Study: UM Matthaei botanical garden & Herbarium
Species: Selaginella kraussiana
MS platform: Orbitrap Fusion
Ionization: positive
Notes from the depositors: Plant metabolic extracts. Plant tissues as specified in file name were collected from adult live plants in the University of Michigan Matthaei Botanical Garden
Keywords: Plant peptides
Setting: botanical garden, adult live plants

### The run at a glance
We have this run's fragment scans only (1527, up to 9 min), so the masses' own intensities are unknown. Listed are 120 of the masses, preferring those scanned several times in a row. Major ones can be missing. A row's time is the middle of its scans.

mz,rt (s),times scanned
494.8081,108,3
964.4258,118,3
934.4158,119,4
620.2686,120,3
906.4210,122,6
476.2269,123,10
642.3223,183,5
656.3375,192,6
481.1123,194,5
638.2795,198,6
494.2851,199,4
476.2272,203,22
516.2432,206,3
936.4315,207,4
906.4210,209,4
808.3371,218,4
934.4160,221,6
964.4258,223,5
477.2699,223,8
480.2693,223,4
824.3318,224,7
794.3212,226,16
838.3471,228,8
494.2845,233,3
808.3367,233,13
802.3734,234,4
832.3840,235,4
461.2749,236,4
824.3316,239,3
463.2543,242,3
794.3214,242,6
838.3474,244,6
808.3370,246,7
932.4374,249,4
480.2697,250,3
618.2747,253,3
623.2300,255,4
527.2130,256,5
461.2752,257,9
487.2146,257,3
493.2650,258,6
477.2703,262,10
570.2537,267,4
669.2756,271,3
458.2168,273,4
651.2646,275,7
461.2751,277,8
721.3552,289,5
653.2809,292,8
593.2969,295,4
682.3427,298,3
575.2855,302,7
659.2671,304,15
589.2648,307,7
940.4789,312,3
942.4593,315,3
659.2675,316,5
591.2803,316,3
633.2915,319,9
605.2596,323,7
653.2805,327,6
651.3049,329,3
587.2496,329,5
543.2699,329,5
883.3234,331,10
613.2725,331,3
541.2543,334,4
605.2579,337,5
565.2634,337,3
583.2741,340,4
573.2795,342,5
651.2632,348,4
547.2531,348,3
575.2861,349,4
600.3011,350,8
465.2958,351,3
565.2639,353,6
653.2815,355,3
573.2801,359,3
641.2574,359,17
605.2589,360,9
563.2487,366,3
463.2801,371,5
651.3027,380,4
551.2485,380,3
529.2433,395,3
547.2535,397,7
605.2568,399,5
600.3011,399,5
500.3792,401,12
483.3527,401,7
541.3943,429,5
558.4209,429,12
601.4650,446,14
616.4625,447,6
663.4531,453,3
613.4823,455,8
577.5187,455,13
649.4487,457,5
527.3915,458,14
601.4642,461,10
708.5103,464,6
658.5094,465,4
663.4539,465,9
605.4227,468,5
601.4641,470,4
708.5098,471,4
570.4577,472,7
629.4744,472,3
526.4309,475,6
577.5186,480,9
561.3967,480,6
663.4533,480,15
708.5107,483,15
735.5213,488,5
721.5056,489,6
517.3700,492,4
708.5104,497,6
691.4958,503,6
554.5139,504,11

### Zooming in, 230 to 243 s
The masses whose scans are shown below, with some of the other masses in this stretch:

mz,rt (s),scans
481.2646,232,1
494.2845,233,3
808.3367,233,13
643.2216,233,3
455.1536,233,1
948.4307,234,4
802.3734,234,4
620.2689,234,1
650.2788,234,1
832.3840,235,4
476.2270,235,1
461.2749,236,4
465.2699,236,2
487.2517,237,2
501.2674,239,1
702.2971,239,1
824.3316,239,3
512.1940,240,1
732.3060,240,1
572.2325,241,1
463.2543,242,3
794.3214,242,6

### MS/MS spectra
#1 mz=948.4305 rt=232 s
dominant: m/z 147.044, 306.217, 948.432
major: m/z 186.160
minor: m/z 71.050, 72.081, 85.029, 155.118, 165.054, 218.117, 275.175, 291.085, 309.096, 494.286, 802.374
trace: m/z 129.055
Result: Losses from the precursor: C6H10O4 to 802.374. Small ions: 85.029 C4H5O2+, 72.081 C4H10N+. Formula: undetermined. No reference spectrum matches.

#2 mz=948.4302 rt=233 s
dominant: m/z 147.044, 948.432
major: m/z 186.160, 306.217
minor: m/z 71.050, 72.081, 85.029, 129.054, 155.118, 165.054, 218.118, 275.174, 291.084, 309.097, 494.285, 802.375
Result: Losses from the precursor: C6H10O4 to 802.375. Small ions: 85.029 C4H5O2+, 72.081 C4H10N+. Formula: undetermined. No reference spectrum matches.

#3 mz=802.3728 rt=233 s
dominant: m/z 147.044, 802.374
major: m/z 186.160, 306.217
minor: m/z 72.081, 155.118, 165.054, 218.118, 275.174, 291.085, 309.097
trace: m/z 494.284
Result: Best ion formula, uncertain: C34H60NO20+. Another ion of the same compound would help confirm this.

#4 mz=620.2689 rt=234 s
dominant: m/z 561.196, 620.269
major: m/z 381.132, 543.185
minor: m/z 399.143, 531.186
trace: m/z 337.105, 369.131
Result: Losses from the precursor: C3H9N to 561.196. Formula candidates: C29H43NNaO12+ 0.18. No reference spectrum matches.

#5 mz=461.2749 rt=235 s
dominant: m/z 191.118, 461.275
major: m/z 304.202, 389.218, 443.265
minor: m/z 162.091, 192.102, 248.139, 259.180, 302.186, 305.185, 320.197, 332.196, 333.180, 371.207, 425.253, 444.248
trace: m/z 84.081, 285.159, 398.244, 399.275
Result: Losses from the precursor: H2O to 443.265. Assigned product ions: 443.265 C24H35N4O4+, 389.218 C20H29N4O4+, 304.202 C17H26N3O2+, 191.118 C11H15N2O+. Tentatively CCC(C)C1NC(=O)C(N)Cc2cc(ccc2OC)C=CNC(=O)C(C(C)(O)CC)NC1=O or a related isomer (C24H36N4O5, [M+H]+). Likely class: Polypeptides.
Ranked candidates for C24H36N4O5 [M+H]+: CCC(C)C1NC(=O)C(N)Cc2cc(ccc2OC)C=CNC(=O)C(C(C)(O)CC)NC1=O: 37%; none of these: 63%

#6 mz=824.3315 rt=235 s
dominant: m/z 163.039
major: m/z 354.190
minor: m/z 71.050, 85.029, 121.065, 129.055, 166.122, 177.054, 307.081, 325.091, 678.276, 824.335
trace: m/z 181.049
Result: Likely formula C39H53NO18 ([M+H]+, ion C39H54NO18+). This scan alone may not settle the call.

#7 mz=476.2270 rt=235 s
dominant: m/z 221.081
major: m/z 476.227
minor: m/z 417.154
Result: Losses from the precursor: C3H9N to 417.154. Assigned product ions: 417.154 C22H25O8+, 221.081 C12H13O4+. Best ion formula, uncertain: C25H34NO8+.

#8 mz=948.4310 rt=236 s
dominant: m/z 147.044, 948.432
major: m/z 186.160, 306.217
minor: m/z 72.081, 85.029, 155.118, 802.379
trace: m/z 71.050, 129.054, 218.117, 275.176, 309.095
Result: Small ions: 85.029 C4H5O2+, 72.081 C4H10N+. Formula: undetermined. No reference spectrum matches.

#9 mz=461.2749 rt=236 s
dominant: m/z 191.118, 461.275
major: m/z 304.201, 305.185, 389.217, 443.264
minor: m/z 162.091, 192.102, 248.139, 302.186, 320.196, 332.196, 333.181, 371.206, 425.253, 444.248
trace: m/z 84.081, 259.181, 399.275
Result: Losses from the precursor: H2O to 443.264. Tentatively CCC(C)C1NC(=O)C(N)Cc2cc(ccc2OC)C=CNC(=O)C(C(C)(O)CC)NC1=O or a related isomer (C24H36N4O5, [M+H]+). Likely class: Polypeptides.
Ranked candidates for C24H36N4O5 [M+H]+: CCC(C)C1NC(=O)C(N)Cc2cc(ccc2OC)C=CNC(=O)C(C(C)(O)CC)NC1=O: 37%; none of these: 63%

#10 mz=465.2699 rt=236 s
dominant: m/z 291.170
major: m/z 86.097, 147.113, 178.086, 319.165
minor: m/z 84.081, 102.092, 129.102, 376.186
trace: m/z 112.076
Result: Fragments: 291.170 C16H23N2O3+, 178.086 C10H12NO2+. Best ion formula, uncertain: C23H37N4O6+.

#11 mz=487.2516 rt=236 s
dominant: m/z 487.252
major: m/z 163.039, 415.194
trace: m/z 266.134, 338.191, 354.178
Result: Best ion formula, uncertain: C23H36N4NaO6+. Another ion of the same compound would help confirm this.

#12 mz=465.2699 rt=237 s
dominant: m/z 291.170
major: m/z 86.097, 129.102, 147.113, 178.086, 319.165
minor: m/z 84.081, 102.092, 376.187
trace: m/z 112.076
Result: Peaks explained: 319.165 C17H23N2O4+, 291.170 C16H23N2O3+, 178.086 C10H12NO2+, 147.113 C6H15N2O2+. Best ion formula, uncertain: C23H37N4O6+.

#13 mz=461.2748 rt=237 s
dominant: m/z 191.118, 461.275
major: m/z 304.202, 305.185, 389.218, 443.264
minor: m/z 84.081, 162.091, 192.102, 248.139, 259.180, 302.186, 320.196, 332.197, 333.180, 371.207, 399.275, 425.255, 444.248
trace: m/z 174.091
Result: Losses from the precursor: H2O to 443.264. Tentatively CCC(C)C1NC(=O)C(N)Cc2cc(ccc2OC)C=CNC(=O)C(C(C)(O)CC)NC1=O or a related isomer (C24H36N4O5, [M+H]+). Likely class: Polypeptides.
Ranked candidates for C24H36N4O5 [M+H]+: CCC(C)C1NC(=O)C(N)Cc2cc(ccc2OC)C=CNC(=O)C(C(C)(O)CC)NC1=O: 37%; none of these: 63%

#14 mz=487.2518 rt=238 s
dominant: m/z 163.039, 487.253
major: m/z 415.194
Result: Formula candidates: C22H40NaO10+ 0.47; C28H39O5S+ 0.19. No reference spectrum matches.

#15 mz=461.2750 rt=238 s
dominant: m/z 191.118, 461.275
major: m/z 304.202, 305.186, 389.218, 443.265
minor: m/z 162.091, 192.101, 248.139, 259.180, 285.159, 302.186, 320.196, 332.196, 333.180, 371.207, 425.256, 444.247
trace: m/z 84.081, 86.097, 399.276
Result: Losses from the precursor: H2O to 443.265. Assigned ions: 443.265 C24H35N4O4+, 389.218 C20H29N4O4+, 305.186 C17H25N2O3+, 304.202 C17H26N3O2+, 192.101 C11H14NO2+, 191.118 C11H15N2O+. Tentatively CCC(C)C1NC(=O)C(N)Cc2cc(ccc2OC)C=CNC(=O)C(C(C)(O)CC)NC1=O or a related isomer (C24H36N4O5, [M+H]+). Likely class: Polypeptides.
Ranked candidates for C24H36N4O5 [M+H]+: CCC(C)C1NC(=O)C(N)Cc2cc(ccc2OC)C=CNC(=O)C(C(C)(O)CC)NC1=O: 37%; none of these: 63%

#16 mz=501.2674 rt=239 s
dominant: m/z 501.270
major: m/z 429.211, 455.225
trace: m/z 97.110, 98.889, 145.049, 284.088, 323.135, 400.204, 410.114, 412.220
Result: Losses from the precursor: C2H6O to 455.225. Best ion formula, uncertain: C23H42NaO10+. Another ion of the same compound would help confirm this.

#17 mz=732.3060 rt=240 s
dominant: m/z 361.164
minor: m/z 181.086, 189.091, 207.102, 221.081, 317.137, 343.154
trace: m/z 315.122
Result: Fragments: 361.164 C20H25O6+, 343.154 C20H23O5+, 189.091 C12H13O2+, 181.086 C10H13O3+. Likely formula C33H46O17 ([M+NH4]+, ion C33H50NO17+). Likely class: 2-arylbenzofuran flavonoids.

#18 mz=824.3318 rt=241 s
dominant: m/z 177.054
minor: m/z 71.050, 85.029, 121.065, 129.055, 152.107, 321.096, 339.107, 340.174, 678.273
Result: Likely formula C39H53NO18 ([M+H]+, ion C39H54NO18+).

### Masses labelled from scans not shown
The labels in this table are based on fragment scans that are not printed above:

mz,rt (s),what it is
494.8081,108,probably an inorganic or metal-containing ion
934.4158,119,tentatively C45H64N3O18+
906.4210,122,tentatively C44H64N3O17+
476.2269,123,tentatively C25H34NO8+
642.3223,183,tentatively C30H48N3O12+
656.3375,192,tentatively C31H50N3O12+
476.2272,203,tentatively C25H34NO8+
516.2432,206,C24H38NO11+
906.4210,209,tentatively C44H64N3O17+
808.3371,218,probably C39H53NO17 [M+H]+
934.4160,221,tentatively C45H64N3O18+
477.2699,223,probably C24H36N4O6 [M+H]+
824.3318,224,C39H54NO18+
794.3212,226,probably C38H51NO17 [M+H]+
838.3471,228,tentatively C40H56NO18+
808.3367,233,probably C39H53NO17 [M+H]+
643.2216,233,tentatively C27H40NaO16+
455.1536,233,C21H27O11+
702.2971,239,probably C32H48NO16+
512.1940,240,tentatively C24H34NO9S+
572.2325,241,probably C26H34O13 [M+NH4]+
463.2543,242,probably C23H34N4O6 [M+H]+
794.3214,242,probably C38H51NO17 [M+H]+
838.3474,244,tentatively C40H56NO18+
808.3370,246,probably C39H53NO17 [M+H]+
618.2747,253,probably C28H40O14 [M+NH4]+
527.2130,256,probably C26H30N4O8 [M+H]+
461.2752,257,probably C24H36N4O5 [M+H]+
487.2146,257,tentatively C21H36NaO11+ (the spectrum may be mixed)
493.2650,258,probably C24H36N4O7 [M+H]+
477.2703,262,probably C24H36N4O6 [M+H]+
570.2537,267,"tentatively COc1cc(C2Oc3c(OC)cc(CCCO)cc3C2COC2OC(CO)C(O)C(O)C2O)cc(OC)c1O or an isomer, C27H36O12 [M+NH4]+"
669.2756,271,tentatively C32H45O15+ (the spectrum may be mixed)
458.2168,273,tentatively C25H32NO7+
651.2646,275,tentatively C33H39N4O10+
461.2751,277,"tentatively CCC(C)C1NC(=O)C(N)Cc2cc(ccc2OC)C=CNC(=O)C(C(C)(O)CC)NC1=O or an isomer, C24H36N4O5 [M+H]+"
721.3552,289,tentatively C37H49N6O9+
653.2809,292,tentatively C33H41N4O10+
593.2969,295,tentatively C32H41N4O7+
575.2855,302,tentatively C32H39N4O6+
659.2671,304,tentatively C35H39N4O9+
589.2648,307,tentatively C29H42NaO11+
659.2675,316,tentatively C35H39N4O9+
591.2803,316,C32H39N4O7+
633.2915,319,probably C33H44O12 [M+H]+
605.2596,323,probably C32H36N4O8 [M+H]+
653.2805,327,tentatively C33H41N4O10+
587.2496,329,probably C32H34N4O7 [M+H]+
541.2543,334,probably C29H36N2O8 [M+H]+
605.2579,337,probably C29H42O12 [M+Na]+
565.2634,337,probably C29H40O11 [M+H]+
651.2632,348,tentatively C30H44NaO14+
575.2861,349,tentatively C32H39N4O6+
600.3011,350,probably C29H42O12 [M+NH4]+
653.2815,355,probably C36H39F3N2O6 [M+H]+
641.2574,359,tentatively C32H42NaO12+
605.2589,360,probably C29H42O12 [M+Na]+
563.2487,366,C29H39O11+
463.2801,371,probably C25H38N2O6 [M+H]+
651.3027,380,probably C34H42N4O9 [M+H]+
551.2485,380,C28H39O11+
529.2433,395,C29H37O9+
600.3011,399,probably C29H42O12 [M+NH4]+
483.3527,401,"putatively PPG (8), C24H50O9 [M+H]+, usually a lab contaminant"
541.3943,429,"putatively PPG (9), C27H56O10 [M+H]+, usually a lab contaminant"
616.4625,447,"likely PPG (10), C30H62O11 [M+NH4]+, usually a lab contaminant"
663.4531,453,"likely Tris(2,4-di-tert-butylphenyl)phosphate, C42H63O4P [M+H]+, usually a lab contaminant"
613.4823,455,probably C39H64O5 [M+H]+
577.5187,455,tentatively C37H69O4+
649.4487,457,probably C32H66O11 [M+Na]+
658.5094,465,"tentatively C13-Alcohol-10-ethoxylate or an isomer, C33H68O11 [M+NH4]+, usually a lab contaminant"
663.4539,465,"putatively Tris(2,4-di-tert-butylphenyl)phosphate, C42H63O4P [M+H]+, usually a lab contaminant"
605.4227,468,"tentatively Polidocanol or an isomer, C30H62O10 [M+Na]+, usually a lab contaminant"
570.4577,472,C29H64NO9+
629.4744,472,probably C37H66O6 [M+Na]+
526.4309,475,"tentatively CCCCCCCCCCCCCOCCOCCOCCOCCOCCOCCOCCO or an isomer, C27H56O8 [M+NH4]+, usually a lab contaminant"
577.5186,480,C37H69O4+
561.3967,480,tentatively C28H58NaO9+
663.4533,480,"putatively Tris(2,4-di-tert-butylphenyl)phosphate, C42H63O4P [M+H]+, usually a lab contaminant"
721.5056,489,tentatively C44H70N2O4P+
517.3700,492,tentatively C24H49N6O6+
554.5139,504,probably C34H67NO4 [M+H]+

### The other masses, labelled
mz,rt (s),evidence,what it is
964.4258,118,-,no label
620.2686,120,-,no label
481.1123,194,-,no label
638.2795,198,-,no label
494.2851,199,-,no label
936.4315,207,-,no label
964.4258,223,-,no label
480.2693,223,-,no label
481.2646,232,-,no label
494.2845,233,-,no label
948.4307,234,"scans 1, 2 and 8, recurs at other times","no label (perhaps background, or a peak's tail)"
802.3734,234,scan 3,tentatively C34H60NO20+
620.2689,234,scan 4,no label
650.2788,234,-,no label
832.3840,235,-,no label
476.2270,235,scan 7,tentatively C25H34NO8+
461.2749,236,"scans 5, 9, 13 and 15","tentatively CCC(C)C1NC(=O)C(N)Cc2cc(ccc2OC)C=CNC(=O)C(C(C)(O)CC)NC1=O or an isomer, C24H36N4O5 [M+H]+"
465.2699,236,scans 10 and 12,tentatively C23H37N4O6+
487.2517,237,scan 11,tentatively C23H36N4NaO6+
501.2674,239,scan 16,tentatively C23H42NaO10+
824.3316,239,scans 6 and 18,probably C39H53NO18 [M+H]+
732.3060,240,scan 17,probably C33H46O17 [M+NH4]+
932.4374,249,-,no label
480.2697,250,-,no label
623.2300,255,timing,probably [M+Na]+ of the molecule that gives 618.2747 (C28H40O14)
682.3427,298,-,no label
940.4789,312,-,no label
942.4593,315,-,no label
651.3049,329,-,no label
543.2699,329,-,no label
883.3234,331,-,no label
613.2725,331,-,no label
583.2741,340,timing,probably [M+H]+ of the molecule that gives 605.2579 (C29H42O12)
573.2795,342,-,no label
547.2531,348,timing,probably [M+H-2H2O]+ of the molecule that gives 600.3011 (C29H42O12)
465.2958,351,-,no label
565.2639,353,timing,probably [M+H-H2O]+ of the molecule that gives 600.3011 (C29H42O12)
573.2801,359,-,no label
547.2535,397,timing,probably [M+H-2H2O]+ of the molecule that gives 600.3011 (C29H42O12)
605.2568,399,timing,probably [M+Na]+ of the molecule that gives 600.3011 (C29H42O12)
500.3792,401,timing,"probably [M+NH4]+ of the molecule that gives 483.3527 (putatively PPG (8)), usually a lab contaminant"
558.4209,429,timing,"probably [M+NH4]+ of the molecule that gives 541.3943 (putatively PPG (9)), usually a lab contaminant"
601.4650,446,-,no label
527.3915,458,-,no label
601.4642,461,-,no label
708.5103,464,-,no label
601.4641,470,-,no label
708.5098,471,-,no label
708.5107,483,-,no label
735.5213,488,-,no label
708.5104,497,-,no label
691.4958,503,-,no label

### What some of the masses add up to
- At 253 s, 2 masses probably come from one molecule, C28H40O14: 618.2747 [M+NH4]+ and 623.2300 [M+Na]+.
- At 337 s, 2 masses probably come from one molecule, C29H42O12: 605.2579 [M+Na]+ and 583.2741 [M+H]+.
- At 350 s, 3 masses probably come from one molecule, C29H42O12: 600.3011 [M+NH4]+, 565.2639 [M+H-H2O]+ and 547.2531 [M+H-2H2O]+.
- At 399 s, 3 masses probably come from one molecule, C29H42O12: 600.3011 [M+NH4]+, 605.2568 [M+Na]+ and 547.2535 [M+H-2H2O]+.
- At 401 s, 2 masses probably come from one molecule, putatively PPG (8) (C24H50O9), usually a lab contaminant: 483.3527 [M+H]+ and 500.3792 [M+NH4]+.
- At 429 s, 2 masses probably come from one molecule, putatively PPG (9) (C27H56O10), usually a lab contaminant: 541.3943 [M+H]+ and 558.4209 [M+NH4]+.